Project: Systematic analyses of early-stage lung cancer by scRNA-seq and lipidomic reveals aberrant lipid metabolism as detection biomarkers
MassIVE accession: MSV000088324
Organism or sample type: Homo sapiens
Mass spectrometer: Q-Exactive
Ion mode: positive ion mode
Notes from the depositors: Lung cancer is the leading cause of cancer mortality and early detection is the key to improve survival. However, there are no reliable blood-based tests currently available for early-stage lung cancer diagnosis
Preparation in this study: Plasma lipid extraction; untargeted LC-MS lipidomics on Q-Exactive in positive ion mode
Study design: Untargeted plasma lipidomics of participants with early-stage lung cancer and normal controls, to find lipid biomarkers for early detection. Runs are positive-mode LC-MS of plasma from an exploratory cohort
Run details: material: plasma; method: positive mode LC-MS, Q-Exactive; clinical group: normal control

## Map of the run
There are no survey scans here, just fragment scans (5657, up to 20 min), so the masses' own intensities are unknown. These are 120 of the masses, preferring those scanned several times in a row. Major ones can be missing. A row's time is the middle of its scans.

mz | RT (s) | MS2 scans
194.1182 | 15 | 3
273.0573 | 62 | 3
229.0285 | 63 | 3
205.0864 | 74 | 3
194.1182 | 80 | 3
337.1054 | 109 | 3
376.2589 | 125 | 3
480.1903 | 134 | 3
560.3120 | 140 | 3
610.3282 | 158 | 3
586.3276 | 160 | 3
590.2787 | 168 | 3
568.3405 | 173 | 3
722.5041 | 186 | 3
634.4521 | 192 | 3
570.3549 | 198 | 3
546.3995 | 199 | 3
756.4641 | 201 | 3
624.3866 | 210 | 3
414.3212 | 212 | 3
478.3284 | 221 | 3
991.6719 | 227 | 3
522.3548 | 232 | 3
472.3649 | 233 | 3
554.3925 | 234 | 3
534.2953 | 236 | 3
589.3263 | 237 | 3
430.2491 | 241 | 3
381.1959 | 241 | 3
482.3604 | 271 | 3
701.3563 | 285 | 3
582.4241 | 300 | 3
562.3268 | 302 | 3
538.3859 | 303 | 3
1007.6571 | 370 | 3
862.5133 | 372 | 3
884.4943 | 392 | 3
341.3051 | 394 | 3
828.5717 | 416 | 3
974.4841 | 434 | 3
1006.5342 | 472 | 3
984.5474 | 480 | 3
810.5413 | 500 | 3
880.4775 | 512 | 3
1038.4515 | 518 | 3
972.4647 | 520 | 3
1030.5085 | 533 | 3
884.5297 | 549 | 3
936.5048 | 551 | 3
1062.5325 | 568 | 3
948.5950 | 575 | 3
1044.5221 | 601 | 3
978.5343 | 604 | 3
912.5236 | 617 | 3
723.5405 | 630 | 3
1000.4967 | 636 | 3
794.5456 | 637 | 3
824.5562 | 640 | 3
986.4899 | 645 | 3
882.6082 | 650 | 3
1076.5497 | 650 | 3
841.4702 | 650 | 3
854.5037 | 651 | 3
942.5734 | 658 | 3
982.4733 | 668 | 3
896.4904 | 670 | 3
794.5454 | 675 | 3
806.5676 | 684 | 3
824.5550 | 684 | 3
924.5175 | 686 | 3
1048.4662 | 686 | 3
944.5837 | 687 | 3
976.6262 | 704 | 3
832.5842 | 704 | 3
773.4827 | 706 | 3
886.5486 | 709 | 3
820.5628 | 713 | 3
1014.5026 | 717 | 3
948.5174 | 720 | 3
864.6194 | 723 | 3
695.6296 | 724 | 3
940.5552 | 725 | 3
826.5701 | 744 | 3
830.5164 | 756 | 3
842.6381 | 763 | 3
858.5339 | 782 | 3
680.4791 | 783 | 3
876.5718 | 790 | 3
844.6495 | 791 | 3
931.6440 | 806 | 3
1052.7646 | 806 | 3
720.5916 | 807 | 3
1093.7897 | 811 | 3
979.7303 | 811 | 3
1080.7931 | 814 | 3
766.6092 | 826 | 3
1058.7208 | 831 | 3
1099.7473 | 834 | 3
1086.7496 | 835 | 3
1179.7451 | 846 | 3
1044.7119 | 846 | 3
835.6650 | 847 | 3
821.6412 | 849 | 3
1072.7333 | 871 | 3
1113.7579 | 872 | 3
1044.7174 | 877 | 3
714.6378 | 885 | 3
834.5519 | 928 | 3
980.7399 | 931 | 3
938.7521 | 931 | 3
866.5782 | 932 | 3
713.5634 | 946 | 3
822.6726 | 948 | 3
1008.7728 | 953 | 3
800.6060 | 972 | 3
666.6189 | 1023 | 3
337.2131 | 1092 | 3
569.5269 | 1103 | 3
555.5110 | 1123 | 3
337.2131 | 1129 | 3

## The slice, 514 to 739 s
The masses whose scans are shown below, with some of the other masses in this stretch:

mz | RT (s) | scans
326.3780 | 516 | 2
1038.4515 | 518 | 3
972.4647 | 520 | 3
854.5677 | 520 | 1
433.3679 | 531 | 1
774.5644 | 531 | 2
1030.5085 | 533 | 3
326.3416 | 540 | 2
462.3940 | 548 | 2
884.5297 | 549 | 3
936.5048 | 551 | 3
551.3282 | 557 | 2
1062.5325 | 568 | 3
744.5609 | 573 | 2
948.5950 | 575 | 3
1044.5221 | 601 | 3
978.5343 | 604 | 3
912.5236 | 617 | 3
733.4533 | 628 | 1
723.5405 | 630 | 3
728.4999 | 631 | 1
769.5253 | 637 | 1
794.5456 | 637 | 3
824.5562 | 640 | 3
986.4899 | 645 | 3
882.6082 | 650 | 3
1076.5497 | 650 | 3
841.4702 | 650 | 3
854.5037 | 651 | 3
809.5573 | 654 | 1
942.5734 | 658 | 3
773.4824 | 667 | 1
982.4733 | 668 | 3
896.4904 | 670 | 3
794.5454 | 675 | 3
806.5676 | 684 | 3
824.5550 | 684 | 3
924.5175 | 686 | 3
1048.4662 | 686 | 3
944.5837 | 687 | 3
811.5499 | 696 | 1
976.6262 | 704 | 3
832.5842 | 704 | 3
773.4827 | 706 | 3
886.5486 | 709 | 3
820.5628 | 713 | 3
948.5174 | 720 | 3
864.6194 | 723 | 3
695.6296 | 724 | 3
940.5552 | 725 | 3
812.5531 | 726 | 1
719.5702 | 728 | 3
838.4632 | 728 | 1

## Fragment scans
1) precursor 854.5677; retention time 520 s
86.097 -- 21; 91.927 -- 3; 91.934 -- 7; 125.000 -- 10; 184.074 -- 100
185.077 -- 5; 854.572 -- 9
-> PC 42:10, C50H80NO8P, [M+H]+; phosphatidylcholine by its class-specific fragments.
Peaks: 854.572 C50H81NO8P+ (precursor) | 125.000 C2H6O4P+ | 86.097 C5H12N+

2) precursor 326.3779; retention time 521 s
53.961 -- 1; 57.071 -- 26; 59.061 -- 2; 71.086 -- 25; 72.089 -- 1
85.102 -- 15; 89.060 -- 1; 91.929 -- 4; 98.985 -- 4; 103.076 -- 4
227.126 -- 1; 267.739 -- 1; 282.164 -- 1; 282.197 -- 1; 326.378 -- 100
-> Ion formula C22H48N+; adduct and structure open. Likely class: Organonitrogen compounds.
Peaks: 326.378 C22H48N+ (precursor) | 85.102 C6H13+ | 71.086 C5H11+ | 57.071 C4H9+

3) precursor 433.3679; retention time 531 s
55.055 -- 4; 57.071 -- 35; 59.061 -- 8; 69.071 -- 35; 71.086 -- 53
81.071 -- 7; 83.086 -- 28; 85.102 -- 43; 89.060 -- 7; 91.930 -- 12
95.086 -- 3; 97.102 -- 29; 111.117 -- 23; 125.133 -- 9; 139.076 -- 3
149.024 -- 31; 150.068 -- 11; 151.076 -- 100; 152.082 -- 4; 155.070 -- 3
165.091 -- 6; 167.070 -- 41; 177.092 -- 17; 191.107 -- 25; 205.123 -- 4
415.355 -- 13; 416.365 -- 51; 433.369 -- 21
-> Ion formula C28H49O3+; adduct and structure open. Likely class: Prenol lipids.
Peaks: 433.369 C28H49O3+ (precursor) | 415.355 C28H47O2+ (H2O lost) | 205.123 C13H17O2+ | 191.107 C12H15O2+ | 177.092 C11H13O2+ | 167.070 C9H11O3+ | 165.091 C10H13O2+ | 151.076 C9H11O2+ | 125.133 C9H17+ | 111.117 C8H15+ | 97.102 C7H13+ | 85.102 C6H13+ | 83.086 C6H11+ | 81.071 C6H9+ | 71.086 C5H11+ | 69.071 C5H9+ | 57.071 C4H9+ | 55.055 C4H7+
Candidates for C28H48O3 [M+H]+, with the chance of each: beta-Tocopheryl quinone, CC1=CC(=O)C(C)=C(CCC(C)(O)CCCC(C)CCCC(C)CCCC(C)C)C1=O (0.12) | CC1=C(C)C2(O)OC(C)(CCCC(C)CCCC(C)CCCC(C)C)CCC2=CC1=O (0.12) | gamma-tocopherylquinone, CC1=C(C)C(=O)C(CCC(C)(O)CCCC(C)CCCC(C)CCCC(C)C)=CC1=O (0.06) | none of these (0.70)

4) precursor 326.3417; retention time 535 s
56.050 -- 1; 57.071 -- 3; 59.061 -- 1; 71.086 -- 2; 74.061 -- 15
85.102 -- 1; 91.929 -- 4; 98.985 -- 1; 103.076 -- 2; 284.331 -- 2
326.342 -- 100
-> Likely formula C21H43NO ([M+H]+, ion C21H44NO+).
Peaks: 326.342 C21H44NO+ (precursor) | 284.331 C19H42N+ (C2H2O lost) | 85.102 C6H13+ | 74.061 C3H8NO+ | 71.086 C5H11+ | 57.071 C4H9+
Candidates for C21H43NO [M+H]+, with the chance of each: N-methyl-N-octadecylacetamide, CCCCCCCCCCCCCCCCCCN(C)C(C)=O (0.48) | none of these (0.52)

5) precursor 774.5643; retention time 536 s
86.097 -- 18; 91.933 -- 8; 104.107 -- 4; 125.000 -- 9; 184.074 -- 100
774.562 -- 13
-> Ion formula C42H81NO9P+; adduct and structure open. Likely class: Glycerophospholipids.
Peaks: 774.562 C42H81NO9P+ (precursor) | 125.000 C2H6O4P+ | 104.107 C5H14NO+ | 86.097 C5H12N+

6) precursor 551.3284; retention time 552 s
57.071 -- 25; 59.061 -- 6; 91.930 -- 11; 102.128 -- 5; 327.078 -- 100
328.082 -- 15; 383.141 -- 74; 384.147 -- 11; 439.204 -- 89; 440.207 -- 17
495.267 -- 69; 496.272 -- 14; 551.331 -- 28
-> Ion formula C34H48O4P+; adduct and structure open. Likely class: Organic phosphoric acids and derivatives.
Peaks: 551.331 C34H48O4P+ (precursor) | 495.267 C30H40O4P+ (C4H8 lost) | 439.204 C26H32O4P+ | 383.141 C22H24O4P+ | 327.078 C18H16O4P+ | 57.071 C4H9+

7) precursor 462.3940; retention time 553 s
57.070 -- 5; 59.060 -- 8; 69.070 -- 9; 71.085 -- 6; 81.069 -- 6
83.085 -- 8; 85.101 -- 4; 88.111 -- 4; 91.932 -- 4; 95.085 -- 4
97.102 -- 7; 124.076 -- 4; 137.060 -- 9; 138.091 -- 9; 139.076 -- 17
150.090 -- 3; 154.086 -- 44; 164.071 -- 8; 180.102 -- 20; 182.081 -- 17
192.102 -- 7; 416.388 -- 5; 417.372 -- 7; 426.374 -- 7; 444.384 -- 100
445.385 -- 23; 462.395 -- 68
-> Ion formula C29H52NO3+; adduct and structure open.
Peaks: 462.395 C29H52NO3+ (precursor) | 444.384 C29H50NO2+ (H2O lost) | 426.374 C29H48NO+ (2 H2O lost) | 417.372 C28H49O2+ (CH3NO lost) | 416.388 C28H50NO+ (CH2O2 lost) | 192.102 C11H14NO2+ | 182.081 C9H12NO3+ | 180.102 C10H14NO2+ | 164.071 C9H10NO2+ | 154.086 C8H12NO2+ | 139.076 C8H11O2+ | 138.091 C8H12NO+ | 137.060 C8H9O2+ | 97.102 C7H13+ | 95.085 C7H11+ | 88.111 C5H14N+ | 85.101 C6H13+ | 83.085 C6H11+ | 81.069 C6H9+ | 71.085 C5H11+ | 69.070 C5H9+ | 57.070 C4H9+

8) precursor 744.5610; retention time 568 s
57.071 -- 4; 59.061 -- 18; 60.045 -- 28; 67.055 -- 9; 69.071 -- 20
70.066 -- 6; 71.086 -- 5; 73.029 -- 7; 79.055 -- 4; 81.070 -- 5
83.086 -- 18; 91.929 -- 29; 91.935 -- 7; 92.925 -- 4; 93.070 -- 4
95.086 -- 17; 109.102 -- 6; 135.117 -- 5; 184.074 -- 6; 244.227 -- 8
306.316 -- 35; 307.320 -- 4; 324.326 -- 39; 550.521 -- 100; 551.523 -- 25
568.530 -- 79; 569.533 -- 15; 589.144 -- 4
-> Ion formula C41H78NO10+; adduct and structure open. Likely class: Sphingolipids.
Peaks: 568.530 C35H70NO4+ | 550.521 C35H68NO3+ | 324.326 C21H42NO+ | 306.316 C21H40N+ | 244.227 C14H30NO2+ | 135.117 C10H15+ | 109.102 C8H13+ | 95.086 C7H11+ | 93.070 C7H9+ | 83.086 C6H11+ | 81.070 C6H9+ | 79.055 C6H7+ | 73.029 C3H5O2+ | 71.086 C5H11+ | 70.066 C4H8N+ | 69.071 C5H9+ | 67.055 C5H7+ | 60.045 C2H6NO+ | 57.071 C4H9+

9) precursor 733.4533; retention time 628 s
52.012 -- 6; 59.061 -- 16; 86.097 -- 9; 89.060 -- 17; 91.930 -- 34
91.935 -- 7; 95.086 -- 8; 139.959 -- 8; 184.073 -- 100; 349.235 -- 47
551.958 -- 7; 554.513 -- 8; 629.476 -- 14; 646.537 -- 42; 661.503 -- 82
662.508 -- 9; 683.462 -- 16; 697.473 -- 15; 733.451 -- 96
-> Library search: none. No confident formula. By mass alone: 89.060 C4H9O2+, 86.097 C5H12N+, 59.061 C2H7N2+. Possible markers: 89.060 (polyethylene glycol unit).

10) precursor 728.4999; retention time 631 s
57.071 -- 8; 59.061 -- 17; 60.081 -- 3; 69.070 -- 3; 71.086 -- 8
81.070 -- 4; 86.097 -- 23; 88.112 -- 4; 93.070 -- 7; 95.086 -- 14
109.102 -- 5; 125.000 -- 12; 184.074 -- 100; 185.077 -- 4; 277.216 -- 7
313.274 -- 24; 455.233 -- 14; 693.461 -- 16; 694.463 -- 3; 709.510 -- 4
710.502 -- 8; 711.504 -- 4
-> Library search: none. No confident formula. By mass alone: 95.086 C7H11+, 93.070 C7H9+, 86.097 C5H12N+, 71.086 C5H11+, 59.061 C2H7N2+, 57.071 C4H9+.

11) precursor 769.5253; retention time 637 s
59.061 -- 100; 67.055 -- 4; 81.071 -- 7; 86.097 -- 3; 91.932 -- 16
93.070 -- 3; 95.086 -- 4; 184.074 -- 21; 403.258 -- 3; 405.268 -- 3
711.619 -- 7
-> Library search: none. No confident formula. By mass alone: 81.071 C6H9+, 59.061 C2H7N2+.

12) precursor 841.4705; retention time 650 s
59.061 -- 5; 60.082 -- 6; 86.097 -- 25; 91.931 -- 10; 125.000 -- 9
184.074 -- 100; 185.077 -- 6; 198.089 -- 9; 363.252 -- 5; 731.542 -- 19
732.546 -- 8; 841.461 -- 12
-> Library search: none. No confident formula. By mass alone: 86.097 C5H12N+, 60.082 C3H10N+.

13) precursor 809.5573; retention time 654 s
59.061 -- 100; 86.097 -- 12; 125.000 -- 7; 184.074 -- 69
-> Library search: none. No confident formula. By mass alone: 86.097 C5H12N+, 59.061 C2H7N2+.

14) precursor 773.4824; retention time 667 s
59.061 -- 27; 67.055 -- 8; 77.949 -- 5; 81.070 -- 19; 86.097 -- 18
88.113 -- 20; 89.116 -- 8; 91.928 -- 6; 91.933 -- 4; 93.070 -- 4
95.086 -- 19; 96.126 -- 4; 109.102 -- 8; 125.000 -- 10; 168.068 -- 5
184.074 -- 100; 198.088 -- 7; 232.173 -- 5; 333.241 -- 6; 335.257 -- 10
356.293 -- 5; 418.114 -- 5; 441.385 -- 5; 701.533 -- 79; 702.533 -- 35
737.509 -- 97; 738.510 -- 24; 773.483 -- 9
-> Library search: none. No confident formula. Precursor loses HCl to 737.509. By mass alone: 109.102 C8H13+, 95.086 C7H11+, 88.113 C5H14N+, 86.097 C5H12N+, 81.070 C6H9+, 67.055 C5H7+, 59.061 C2H7N2+.

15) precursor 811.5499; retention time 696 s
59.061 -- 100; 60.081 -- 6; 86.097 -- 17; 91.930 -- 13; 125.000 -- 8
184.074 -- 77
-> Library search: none. No confident formula. By mass alone: 86.097 C5H12N+, 60.081 C3H10N+, 59.061 C2H7N2+.

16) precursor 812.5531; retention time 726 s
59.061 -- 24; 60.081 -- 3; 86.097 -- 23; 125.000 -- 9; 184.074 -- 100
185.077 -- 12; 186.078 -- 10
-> Ion formula C46H80NNaO7P+; adduct and structure open. Likely class: Glycerophospholipids. Another ion of the same compound would help confirm this.
Peaks: 86.097 C5H12N+

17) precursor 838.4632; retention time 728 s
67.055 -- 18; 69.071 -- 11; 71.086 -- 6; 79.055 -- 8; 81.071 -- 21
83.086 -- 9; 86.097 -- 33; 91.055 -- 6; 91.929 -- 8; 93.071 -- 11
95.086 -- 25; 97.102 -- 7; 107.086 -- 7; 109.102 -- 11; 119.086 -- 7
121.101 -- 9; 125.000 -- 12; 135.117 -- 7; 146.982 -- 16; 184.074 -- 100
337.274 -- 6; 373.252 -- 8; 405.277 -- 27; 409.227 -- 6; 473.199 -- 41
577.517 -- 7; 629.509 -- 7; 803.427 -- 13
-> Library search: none. No confident formula. Precursor loses H2O + NH3 to 803.427. By mass alone: 119.086 C9H11+, 109.102 C8H13+, 107.086 C8H11+, 97.102 C7H13+, 95.086 C7H11+, 93.071 C7H9+, 91.055 C7H7+, 86.097 C5H12N+, 83.086 C6H11+, 81.071 C6H9+, 79.055 C6H7+, 71.086 C5H11+, 69.071 C5H9+, 67.055 C5H7+.

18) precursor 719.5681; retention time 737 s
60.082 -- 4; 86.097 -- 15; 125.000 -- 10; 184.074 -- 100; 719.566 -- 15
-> Likely formula C39H79N2O7P ([M+H]+, ion C39H80N2O7P+).
Peaks: 719.566 C39H80N2O7P+ (precursor) | 86.097 C5H12N+

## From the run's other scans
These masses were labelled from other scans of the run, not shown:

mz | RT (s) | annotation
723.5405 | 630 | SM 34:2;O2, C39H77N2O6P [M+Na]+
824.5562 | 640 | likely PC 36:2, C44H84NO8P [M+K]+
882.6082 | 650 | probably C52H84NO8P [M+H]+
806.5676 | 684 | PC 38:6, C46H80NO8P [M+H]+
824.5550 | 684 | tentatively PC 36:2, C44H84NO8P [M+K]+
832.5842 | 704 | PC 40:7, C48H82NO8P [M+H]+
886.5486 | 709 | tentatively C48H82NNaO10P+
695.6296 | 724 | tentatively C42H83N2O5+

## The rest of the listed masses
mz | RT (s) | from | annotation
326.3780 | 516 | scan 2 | C22H48N+
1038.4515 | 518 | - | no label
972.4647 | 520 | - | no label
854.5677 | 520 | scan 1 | PC 42:10, C50H80NO8P [M+H]+
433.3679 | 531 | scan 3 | C28H49O3+
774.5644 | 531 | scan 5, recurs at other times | C42H81NO9P+ (perhaps background, or a peak's tail)
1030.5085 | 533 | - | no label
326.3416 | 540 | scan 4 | probably C21H43NO [M+H]+
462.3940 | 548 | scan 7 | C29H52NO3+
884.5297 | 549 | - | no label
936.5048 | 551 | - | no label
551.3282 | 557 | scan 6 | C34H48O4P+
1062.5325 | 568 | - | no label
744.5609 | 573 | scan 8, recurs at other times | C41H78NO10+ (perhaps background, or a peak's tail)
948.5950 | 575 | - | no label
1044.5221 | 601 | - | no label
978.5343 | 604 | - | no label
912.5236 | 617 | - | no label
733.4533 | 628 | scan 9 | no label
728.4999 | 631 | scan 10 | no label
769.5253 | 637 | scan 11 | no label
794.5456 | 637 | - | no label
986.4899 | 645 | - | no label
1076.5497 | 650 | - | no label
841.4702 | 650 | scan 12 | no label
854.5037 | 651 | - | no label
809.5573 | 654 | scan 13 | no label
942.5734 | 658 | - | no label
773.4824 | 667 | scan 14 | no label
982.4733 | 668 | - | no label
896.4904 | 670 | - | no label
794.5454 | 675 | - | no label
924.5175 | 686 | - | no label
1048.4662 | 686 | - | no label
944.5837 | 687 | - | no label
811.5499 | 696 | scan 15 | no label
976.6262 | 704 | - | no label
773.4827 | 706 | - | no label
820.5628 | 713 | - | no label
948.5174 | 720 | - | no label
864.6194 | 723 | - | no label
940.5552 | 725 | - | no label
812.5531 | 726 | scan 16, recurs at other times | probably C46H80NNaO7P+ (perhaps background, or a peak's tail)
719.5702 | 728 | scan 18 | probably C39H79N2O7P [M+H]+
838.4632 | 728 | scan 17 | no label